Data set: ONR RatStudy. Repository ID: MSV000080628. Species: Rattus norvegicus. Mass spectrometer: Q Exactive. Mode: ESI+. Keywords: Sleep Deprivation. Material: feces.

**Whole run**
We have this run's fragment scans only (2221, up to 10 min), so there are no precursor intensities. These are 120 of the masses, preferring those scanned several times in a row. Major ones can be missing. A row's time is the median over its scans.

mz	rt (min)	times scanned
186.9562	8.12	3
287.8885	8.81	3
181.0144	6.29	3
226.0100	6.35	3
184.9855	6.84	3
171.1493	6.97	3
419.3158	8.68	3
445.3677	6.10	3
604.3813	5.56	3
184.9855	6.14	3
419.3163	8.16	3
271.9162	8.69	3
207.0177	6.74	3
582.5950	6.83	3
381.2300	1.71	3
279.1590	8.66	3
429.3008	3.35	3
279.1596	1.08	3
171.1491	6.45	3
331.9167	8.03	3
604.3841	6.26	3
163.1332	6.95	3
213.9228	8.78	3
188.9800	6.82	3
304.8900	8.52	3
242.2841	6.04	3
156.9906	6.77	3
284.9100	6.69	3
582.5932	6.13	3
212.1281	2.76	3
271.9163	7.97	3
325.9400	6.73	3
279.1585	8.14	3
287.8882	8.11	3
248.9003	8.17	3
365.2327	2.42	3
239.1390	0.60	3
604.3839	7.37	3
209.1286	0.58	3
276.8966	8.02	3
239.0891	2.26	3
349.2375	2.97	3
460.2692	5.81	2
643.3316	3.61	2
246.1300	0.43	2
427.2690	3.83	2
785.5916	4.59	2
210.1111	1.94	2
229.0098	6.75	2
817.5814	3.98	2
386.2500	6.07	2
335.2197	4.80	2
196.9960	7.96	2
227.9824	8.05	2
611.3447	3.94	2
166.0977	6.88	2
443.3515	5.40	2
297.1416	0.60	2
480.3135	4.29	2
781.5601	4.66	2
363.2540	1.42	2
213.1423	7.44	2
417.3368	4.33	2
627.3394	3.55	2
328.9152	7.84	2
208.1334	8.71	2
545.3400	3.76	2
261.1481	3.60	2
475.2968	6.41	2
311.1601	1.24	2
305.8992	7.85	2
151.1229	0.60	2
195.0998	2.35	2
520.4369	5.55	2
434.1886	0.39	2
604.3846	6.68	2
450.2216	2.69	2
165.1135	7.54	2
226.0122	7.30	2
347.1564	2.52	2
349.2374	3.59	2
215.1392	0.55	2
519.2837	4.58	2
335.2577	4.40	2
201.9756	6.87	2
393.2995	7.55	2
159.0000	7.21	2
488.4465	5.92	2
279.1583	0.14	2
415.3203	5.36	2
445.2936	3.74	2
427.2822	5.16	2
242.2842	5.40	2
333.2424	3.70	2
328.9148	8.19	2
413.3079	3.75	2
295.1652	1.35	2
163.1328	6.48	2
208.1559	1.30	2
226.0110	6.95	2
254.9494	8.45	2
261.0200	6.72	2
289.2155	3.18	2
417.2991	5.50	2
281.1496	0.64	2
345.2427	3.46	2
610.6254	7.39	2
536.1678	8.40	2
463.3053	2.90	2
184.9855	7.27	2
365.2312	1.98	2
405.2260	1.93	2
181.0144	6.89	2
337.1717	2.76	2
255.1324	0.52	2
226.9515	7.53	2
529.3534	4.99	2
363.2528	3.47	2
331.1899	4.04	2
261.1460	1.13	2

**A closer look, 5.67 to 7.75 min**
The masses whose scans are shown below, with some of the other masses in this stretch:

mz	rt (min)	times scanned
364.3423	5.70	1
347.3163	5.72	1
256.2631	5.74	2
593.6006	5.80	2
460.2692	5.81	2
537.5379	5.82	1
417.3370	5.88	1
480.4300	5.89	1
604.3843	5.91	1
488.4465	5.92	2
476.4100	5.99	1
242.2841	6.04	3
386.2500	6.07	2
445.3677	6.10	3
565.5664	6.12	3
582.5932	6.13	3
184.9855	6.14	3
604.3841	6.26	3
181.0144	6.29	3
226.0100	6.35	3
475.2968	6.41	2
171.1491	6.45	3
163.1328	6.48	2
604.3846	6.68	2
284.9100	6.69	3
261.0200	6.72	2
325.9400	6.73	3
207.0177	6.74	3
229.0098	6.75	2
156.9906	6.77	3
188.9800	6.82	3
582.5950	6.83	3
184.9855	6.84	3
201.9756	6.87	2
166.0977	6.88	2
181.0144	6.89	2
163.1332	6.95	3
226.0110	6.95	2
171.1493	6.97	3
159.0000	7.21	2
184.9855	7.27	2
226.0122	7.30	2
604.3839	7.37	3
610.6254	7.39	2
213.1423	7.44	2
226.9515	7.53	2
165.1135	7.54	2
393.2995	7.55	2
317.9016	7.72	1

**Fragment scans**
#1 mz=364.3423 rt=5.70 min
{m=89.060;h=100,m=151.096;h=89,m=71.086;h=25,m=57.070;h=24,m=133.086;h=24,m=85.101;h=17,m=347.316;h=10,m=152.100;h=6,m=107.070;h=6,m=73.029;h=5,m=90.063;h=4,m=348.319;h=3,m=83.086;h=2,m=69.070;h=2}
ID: [M+NH4]+ of C20H42O4; probably 2-[2-(2-tetradecoxyethoxy)ethoxy]ethanol, CCCCCCCCCCCCCCOCCOCCOCCO or a near isomer.
Fragment ions:
- 57.070 = C4H9+
- 71.086 = C5H11+
- 73.029 = C3H5O2+
- 85.101 = C6H13+
- 107.070 = C4H11O3+
- 151.096 = C6H15O4+
- 347.316 = C20H43O4+ loss of NH3

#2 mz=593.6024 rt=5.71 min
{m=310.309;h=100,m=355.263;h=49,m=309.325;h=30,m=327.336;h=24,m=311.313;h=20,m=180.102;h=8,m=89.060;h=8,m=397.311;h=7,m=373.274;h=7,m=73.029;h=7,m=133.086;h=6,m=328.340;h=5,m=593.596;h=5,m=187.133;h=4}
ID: [M+H]+ of C38H76N2O2; probably CCCCCCCCCCCCCCCCCC(=O)NCCNC(=O)CCCCCCCCCCCCCCCCC or a near isomer.
Fragment ions:
- 73.029 = C3H5O2+
- 309.325 = C20H41N2+
- 310.309 = C20H40NO+
- 327.336 = C20H43N2O+
- 593.596 = C38H77N2O2+ precursor

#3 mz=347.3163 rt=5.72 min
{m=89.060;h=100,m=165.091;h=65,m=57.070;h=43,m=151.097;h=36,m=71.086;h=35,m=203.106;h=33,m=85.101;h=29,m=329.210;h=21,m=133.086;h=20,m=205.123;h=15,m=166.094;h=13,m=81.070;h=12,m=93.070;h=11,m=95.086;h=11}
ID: Comes out with scan 1, and the two masses fit one molecule, C20H42O4, as [M+NH4]+ there and [M+H]+ here. The ion is then C20H43O4+.
Possible structures for C20H42O4 [M+H]+ (probability):
- 52% 2-[2-(2-tetradecoxyethoxy)ethoxy]ethanol, CCCCCCCCCCCCCCOCCOCCOCCO
- 48% other
Fragment ions:
- 57.070 = C4H9+
- 71.086 = C5H11+
- 81.070 = C6H9+
- 85.101 = C6H13+
- 93.070 = C7H9+
- 95.086 = C7H11+
- 151.097 = C6H15O4+ loss of C14H28

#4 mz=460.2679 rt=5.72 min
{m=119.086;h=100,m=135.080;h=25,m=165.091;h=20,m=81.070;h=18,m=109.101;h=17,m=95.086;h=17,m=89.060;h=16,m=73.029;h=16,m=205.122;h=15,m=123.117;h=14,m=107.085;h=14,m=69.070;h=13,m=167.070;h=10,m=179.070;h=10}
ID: Ion formula probably C27H34N5O2+. This scan alone may not settle the call.
Fragment ions:
- 69.070 = C5H9+
- 73.029 = C3H5O2+
- 81.070 = C6H9+
- 95.086 = C7H11+
- 107.085 = C8H11+
- 109.101 = C8H13+
- 119.086 = C9H11+
- 123.117 = C9H15+
- 135.080 = C9H11O+
- 165.091 = C10H13O2+
- 167.070 = C7H9N3O2+•
- 179.070 = C8H9N3O2+•
- 205.122 = C13H17O2+

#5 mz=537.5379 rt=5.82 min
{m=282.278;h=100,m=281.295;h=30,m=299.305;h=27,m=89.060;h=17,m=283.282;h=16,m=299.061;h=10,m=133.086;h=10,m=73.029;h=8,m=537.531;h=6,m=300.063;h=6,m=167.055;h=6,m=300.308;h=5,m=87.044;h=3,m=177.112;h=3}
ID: [M+H]+ of C34H68N2O2; a weak lead is N-[2-(hexadecanoylamino)ethyl]hexadecanamide, CCCCCCCCCCCCCCCC(=O)NCCNC(=O)CCCCCCCCCCCCCCC or something close to it. Class: Fatty Acyls.
Fragment ions:
- 73.029 = C3H5O2+
- 281.295 = C18H37N2+
- 282.278 = C18H36NO+
- 299.305 = C18H39N2O+
- 537.531 = C34H69N2O2+ precursor

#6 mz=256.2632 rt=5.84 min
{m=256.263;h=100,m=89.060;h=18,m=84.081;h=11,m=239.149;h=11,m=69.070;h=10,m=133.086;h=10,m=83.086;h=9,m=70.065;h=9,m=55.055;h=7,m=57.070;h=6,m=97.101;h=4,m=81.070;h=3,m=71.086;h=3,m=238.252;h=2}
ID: Likely formula C16H33NO ([M+H]+, ion C16H34NO+).
Fragment ions:
- 55.055 = C4H7+
- 57.070 = C4H9+ loss of C12H25NO
- 69.070 = C5H9+ loss of C11H25NO
- 70.065 = C4H8N+ loss of C12H26O
- 71.086 = C5H11+ loss of C11H23NO
- 81.070 = C6H9+
- 83.086 = C6H11+ loss of C10H23NO
- 84.081 = C5H10N+ loss of C11H24O
- 97.101 = C7H13+ loss of C9H21NO
- 238.252 = C16H32N+ loss of H2O
- 256.263 = C16H34NO+ precursor

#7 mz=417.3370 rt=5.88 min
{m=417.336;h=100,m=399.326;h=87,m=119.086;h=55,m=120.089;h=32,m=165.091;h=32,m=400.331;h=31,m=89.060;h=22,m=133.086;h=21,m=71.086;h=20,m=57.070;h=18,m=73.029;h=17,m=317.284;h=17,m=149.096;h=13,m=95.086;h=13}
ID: Composition C27H45O3+; not identified further.
Fragment ions:
- 57.070 = C4H9+
- 71.086 = C5H11+
- 73.029 = C3H5O2+
- 95.086 = C7H11+
- 119.086 = C9H11+
- 149.096 = C10H13O+
- 165.091 = C10H13O2+
- 317.284 = C22H37O+ loss of C5H8O2
- 399.326 = C27H43O2+ loss of H2O
- 417.336 = C27H45O3+ precursor

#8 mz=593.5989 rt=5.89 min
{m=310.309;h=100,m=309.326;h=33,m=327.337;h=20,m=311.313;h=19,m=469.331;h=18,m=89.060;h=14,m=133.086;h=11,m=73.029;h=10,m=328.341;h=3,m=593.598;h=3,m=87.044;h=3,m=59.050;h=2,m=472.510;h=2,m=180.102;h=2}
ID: [M+H]+ of C38H76N2O2; probably CCCCCCCCCCCCCCCCCC(=O)NCCNC(=O)CCCCCCCCCCCCCCCCC or a near isomer. Class: Fatty Acyls.
Fragment ions:
- 73.029 = C3H5O2+
- 309.326 = C20H41N2+
- 310.309 = C20H40NO+
- 327.337 = C20H43N2O+
- 593.598 = C38H77N2O2+ precursor

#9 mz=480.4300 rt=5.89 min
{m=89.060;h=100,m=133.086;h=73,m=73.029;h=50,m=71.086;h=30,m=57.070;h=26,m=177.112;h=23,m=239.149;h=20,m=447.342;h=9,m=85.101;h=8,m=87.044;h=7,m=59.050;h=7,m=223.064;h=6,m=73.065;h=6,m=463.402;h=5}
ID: Likely formula C26H54O6 ([M+NH4]+, ion C26H58NO6+).
Possible structures for C26H54O6 [M+NH4]+ (probability):
- 48% 2-[2-[2-[2-(2-hexadecoxyethoxy)ethoxy]ethoxy]ethoxy]ethanol, CCCCCCCCCCCCCCCCOCCOCCOCCOCCOCCO
- 52% other
Fragment ions:
- 57.070 = C4H9+
- 59.050 = C3H7O+
- 71.086 = C5H11+
- 73.029 = C3H5O2+
- 73.065 = C4H9O+
- 85.101 = C6H13+
- 87.044 = C4H7O2+
- 239.149 = C10H23O6+
- 463.402 = C26H55O6+ loss of NH3

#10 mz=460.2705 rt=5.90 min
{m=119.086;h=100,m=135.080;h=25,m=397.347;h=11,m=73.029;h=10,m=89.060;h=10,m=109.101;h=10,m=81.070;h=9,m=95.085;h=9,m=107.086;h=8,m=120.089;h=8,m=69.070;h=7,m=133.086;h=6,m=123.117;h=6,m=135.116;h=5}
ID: Ion formula probably C27H34N5O2+.
Possible structures for C27H33N5O2 [M+H]+ (probability):
- 14% CN1CCC(N2CCN(C(=O)C(NC(=O)c3ccc4cc[nH]c4c3)c3ccccc3)CC2)CC1
- 86% other
Fragment ions:
- 69.070 = C5H9+
- 73.029 = C3H5O2+
- 81.070 = C6H9+
- 95.085 = C7H11+
- 107.086 = C8H11+
- 109.101 = C8H13+
- 119.086 = C9H11+
- 123.117 = C9H15+
- 135.080 = C9H11O+
- 135.116 = C10H15+

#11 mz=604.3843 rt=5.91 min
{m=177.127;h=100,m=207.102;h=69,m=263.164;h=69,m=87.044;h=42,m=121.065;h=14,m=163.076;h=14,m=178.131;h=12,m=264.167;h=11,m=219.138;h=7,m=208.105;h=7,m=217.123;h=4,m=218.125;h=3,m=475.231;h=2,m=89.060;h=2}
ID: [M+NH4]+ of C34H50O8, probably Cc1cc(CCC(=O)OCCOCCOCCOC(=O)CCc2cc(C)c(O)c(C(C)(C)C)c2)cc(C(C)(C)C)c1O.
Possible structures for C34H50O8 [M+NH4]+ (probability):
- 85% Cc1cc(CCC(=O)OCCOCCOCCOC(=O)CCc2cc(C)c(O)c(C(C)(C)C)c2)cc(C(C)(C)C)c1O
- 15% other
Fragment ions:
- 87.044 = C4H7O2+
- 121.065 = C8H9O+
- 163.076 = C10H11O2+
- 177.127 = C12H17O+
- 207.102 = C12H15O3+
- 217.123 = C14H17O2+
- 219.138 = C14H19O2+
- 263.164 = C16H23O3+

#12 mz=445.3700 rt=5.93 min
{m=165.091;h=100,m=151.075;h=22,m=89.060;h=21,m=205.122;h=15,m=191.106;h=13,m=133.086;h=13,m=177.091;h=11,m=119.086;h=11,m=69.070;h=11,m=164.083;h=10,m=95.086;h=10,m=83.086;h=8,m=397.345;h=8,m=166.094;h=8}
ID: Ion formula probably C29H49O3+. This scan alone may not settle the call.
Fragment ions:
- 69.070 = C5H9+
- 83.086 = C6H11+
- 95.086 = C7H11+
- 119.086 = C9H11+
- 151.075 = C9H11O2+
- 164.083 = C10H12O2+•
- 165.091 = C10H13O2+
- 177.091 = C11H13O2+
- 191.106 = C12H15O2+
- 205.122 = C13H17O2+
- 397.345 = C28H45O+ loss of CH4O2

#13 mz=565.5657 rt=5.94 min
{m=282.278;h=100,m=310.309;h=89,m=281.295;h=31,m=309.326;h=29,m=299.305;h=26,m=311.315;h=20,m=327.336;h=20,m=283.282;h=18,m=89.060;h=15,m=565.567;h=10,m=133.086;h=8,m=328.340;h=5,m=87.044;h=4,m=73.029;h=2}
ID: [M+H]+ of C36H72N2O2; probably N-[2-(hexadecanoylamino)ethyl]octadecanamide, CCCCCCCCCCCCCCCCCC(=O)NCCNC(=O)CCCCCCCCCCCCCCC or a near isomer.
Fragment ions:
- 281.295 = C18H37N2+
- 282.278 = C18H36NO+
- 299.305 = C18H39N2O+
- 309.326 = C20H41N2+
- 310.309 = C20H40NO+
- 327.336 = C20H43N2O+
- 565.567 = C36H73N2O2+ precursor

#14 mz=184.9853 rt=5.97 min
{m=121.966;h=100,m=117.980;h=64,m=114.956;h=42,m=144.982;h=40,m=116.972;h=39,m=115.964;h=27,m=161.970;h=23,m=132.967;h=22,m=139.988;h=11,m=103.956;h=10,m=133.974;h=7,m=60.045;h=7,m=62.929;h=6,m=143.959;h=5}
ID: Likely inorganic or metal-containing ion.

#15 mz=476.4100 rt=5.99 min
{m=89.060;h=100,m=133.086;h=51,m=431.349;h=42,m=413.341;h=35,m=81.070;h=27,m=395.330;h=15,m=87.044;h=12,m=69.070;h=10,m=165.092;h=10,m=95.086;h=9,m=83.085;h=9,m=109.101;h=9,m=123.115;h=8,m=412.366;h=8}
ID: Ion formula probably C30H54NO3+. This scan alone may not settle the call.
Fragment ions:
- 69.070 = C5H9+
- 81.070 = C6H9+
- 83.085 = C6H11+
- 87.044 = C4H7O2+
- 95.086 = C7H11+
- 109.101 = C8H13+
- 165.092 = C10H13O2+
- 395.330 = C28H43O+
- 413.341 = C28H45O2+

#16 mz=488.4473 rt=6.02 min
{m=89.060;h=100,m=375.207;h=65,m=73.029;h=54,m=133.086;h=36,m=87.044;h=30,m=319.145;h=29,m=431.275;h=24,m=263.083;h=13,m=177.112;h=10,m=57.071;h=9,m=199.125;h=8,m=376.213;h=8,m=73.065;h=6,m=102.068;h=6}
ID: Likely formula C32H54O2 ([M+NH4]+, ion C32H58NO2+). This scan alone may not settle the call.
Fragment ions:
- 57.071 = C4H9+
- 73.029 = C3H5O2+
- 73.065 = C4H9O+
- 87.044 = C4H7O2+

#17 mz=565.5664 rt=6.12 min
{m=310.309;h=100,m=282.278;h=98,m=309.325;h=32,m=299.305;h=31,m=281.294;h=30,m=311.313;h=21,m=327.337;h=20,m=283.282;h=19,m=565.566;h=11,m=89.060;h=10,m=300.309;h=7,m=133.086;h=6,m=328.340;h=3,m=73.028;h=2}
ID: [M+H]+ of C36H72N2O2; probably N-[2-(hexadecanoylamino)ethyl]octadecanamide, CCCCCCCCCCCCCCCCCC(=O)NCCNC(=O)CCCCCCCCCCCCCCC or a near isomer. Class: Fatty Acyls.
Fragment ions:
- 281.294 = C18H37N2+
- 282.278 = C18H36NO+
- 299.305 = C18H39N2O+
- 309.325 = C20H41N2+
- 310.309 = C20H40NO+
- 327.337 = C20H43N2O+
- 565.566 = C36H73N2O2+ precursor

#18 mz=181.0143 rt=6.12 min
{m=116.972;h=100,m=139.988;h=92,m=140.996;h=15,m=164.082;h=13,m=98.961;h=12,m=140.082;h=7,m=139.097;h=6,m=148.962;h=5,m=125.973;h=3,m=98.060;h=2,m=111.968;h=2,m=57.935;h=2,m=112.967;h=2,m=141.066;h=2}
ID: Likely nickel adduct ion: NiC6H9N3+.

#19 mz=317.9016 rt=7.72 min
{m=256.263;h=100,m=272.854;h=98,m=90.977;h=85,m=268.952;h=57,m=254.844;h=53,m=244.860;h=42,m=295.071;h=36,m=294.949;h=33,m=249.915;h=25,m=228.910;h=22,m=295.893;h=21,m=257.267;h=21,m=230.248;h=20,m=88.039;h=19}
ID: Small ions: 88.039 C3H6NO2+. Formula: undetermined. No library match.

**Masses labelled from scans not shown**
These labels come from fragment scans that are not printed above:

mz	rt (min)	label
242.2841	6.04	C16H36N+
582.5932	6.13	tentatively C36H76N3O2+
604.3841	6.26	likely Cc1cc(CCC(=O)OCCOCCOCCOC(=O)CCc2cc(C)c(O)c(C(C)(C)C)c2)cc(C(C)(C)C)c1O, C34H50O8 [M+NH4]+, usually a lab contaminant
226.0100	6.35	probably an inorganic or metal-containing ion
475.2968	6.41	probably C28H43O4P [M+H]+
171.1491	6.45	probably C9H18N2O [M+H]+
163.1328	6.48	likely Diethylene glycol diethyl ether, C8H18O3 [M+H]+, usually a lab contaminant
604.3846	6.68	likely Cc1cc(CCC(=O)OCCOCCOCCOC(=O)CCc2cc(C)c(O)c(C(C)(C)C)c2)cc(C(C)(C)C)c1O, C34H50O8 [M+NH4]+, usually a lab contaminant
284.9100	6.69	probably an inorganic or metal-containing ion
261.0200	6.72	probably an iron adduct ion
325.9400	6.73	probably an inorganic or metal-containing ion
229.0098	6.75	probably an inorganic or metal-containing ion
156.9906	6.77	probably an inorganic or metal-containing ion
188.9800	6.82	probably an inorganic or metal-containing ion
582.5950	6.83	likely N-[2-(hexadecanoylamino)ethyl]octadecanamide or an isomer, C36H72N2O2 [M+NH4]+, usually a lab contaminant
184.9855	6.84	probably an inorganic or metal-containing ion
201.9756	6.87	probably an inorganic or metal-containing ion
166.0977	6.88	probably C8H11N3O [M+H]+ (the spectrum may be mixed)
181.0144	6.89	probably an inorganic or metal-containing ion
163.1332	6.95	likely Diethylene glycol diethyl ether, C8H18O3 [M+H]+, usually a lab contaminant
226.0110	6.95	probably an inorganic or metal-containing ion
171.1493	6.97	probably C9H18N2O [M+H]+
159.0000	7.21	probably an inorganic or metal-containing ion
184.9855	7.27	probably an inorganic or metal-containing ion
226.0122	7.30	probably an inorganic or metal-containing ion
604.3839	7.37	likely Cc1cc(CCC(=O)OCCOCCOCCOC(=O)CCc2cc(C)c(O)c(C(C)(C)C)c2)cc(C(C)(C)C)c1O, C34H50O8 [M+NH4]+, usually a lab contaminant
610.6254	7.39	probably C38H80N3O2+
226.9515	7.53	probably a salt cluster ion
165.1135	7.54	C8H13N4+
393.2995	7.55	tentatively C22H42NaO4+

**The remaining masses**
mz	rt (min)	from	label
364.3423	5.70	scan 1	likely 2-[2-(2-tetradecoxyethoxy)ethoxy]ethanol or an isomer, C20H42O4 [M+NH4]+, usually a lab contaminant
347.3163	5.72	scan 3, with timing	probably [M+H]+ of the molecule that gives 364.3423 (likely 2-[2-(2-tetradecoxyethoxy)ethoxy]ethanol or an isomer), usually a lab contaminant
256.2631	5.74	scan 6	probably C16H33NO [M+H]+
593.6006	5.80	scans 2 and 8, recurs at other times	likely CCCCCCCCCCCCCCCCCC(=O)NCCNC(=O)CCCCCCCCCCCCCCCCC or an isomer, C38H76N2O2 [M+H]+, usually a lab contaminant (perhaps background, or a peak's tail)
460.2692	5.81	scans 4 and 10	tentatively C27H34N5O2+
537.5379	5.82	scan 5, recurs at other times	tentatively N-[2-(hexadecanoylamino)ethyl]hexadecanamide or an isomer, C34H68N2O2 [M+H]+, usually a lab contaminant (perhaps background, or a peak's tail)
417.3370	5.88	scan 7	C27H45O3+
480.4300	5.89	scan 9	probably C26H54O6 [M+NH4]+
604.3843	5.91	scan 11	likely Cc1cc(CCC(=O)OCCOCCOCCOC(=O)CCc2cc(C)c(O)c(C(C)(C)C)c2)cc(C(C)(C)C)c1O, C34H50O8 [M+NH4]+, usually a lab contaminant
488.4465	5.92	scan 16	probably C32H54O2 [M+NH4]+
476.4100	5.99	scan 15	tentatively C30H54NO3+
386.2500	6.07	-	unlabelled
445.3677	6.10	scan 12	tentatively C29H49O3+
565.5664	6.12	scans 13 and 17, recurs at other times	likely N-[2-(hexadecanoylamino)ethyl]octadecanamide or an isomer, C36H72N2O2 [M+H]+, usually a lab contaminant (perhaps background, or a peak's tail)
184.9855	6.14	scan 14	probably an inorganic or metal-containing ion
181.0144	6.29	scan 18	probably a nickel adduct ion
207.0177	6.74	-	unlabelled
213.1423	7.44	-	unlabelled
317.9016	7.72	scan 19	unlabelled

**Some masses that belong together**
- At 5.70 min, 2 masses probably come from one molecule, likely 2-[2-(2-tetradecoxyethoxy)ethoxy]ethanol or an isomer (C20H42O4), usually a lab contaminant: 364.3423 [M+NH4]+ and 347.3163 [M+H]+.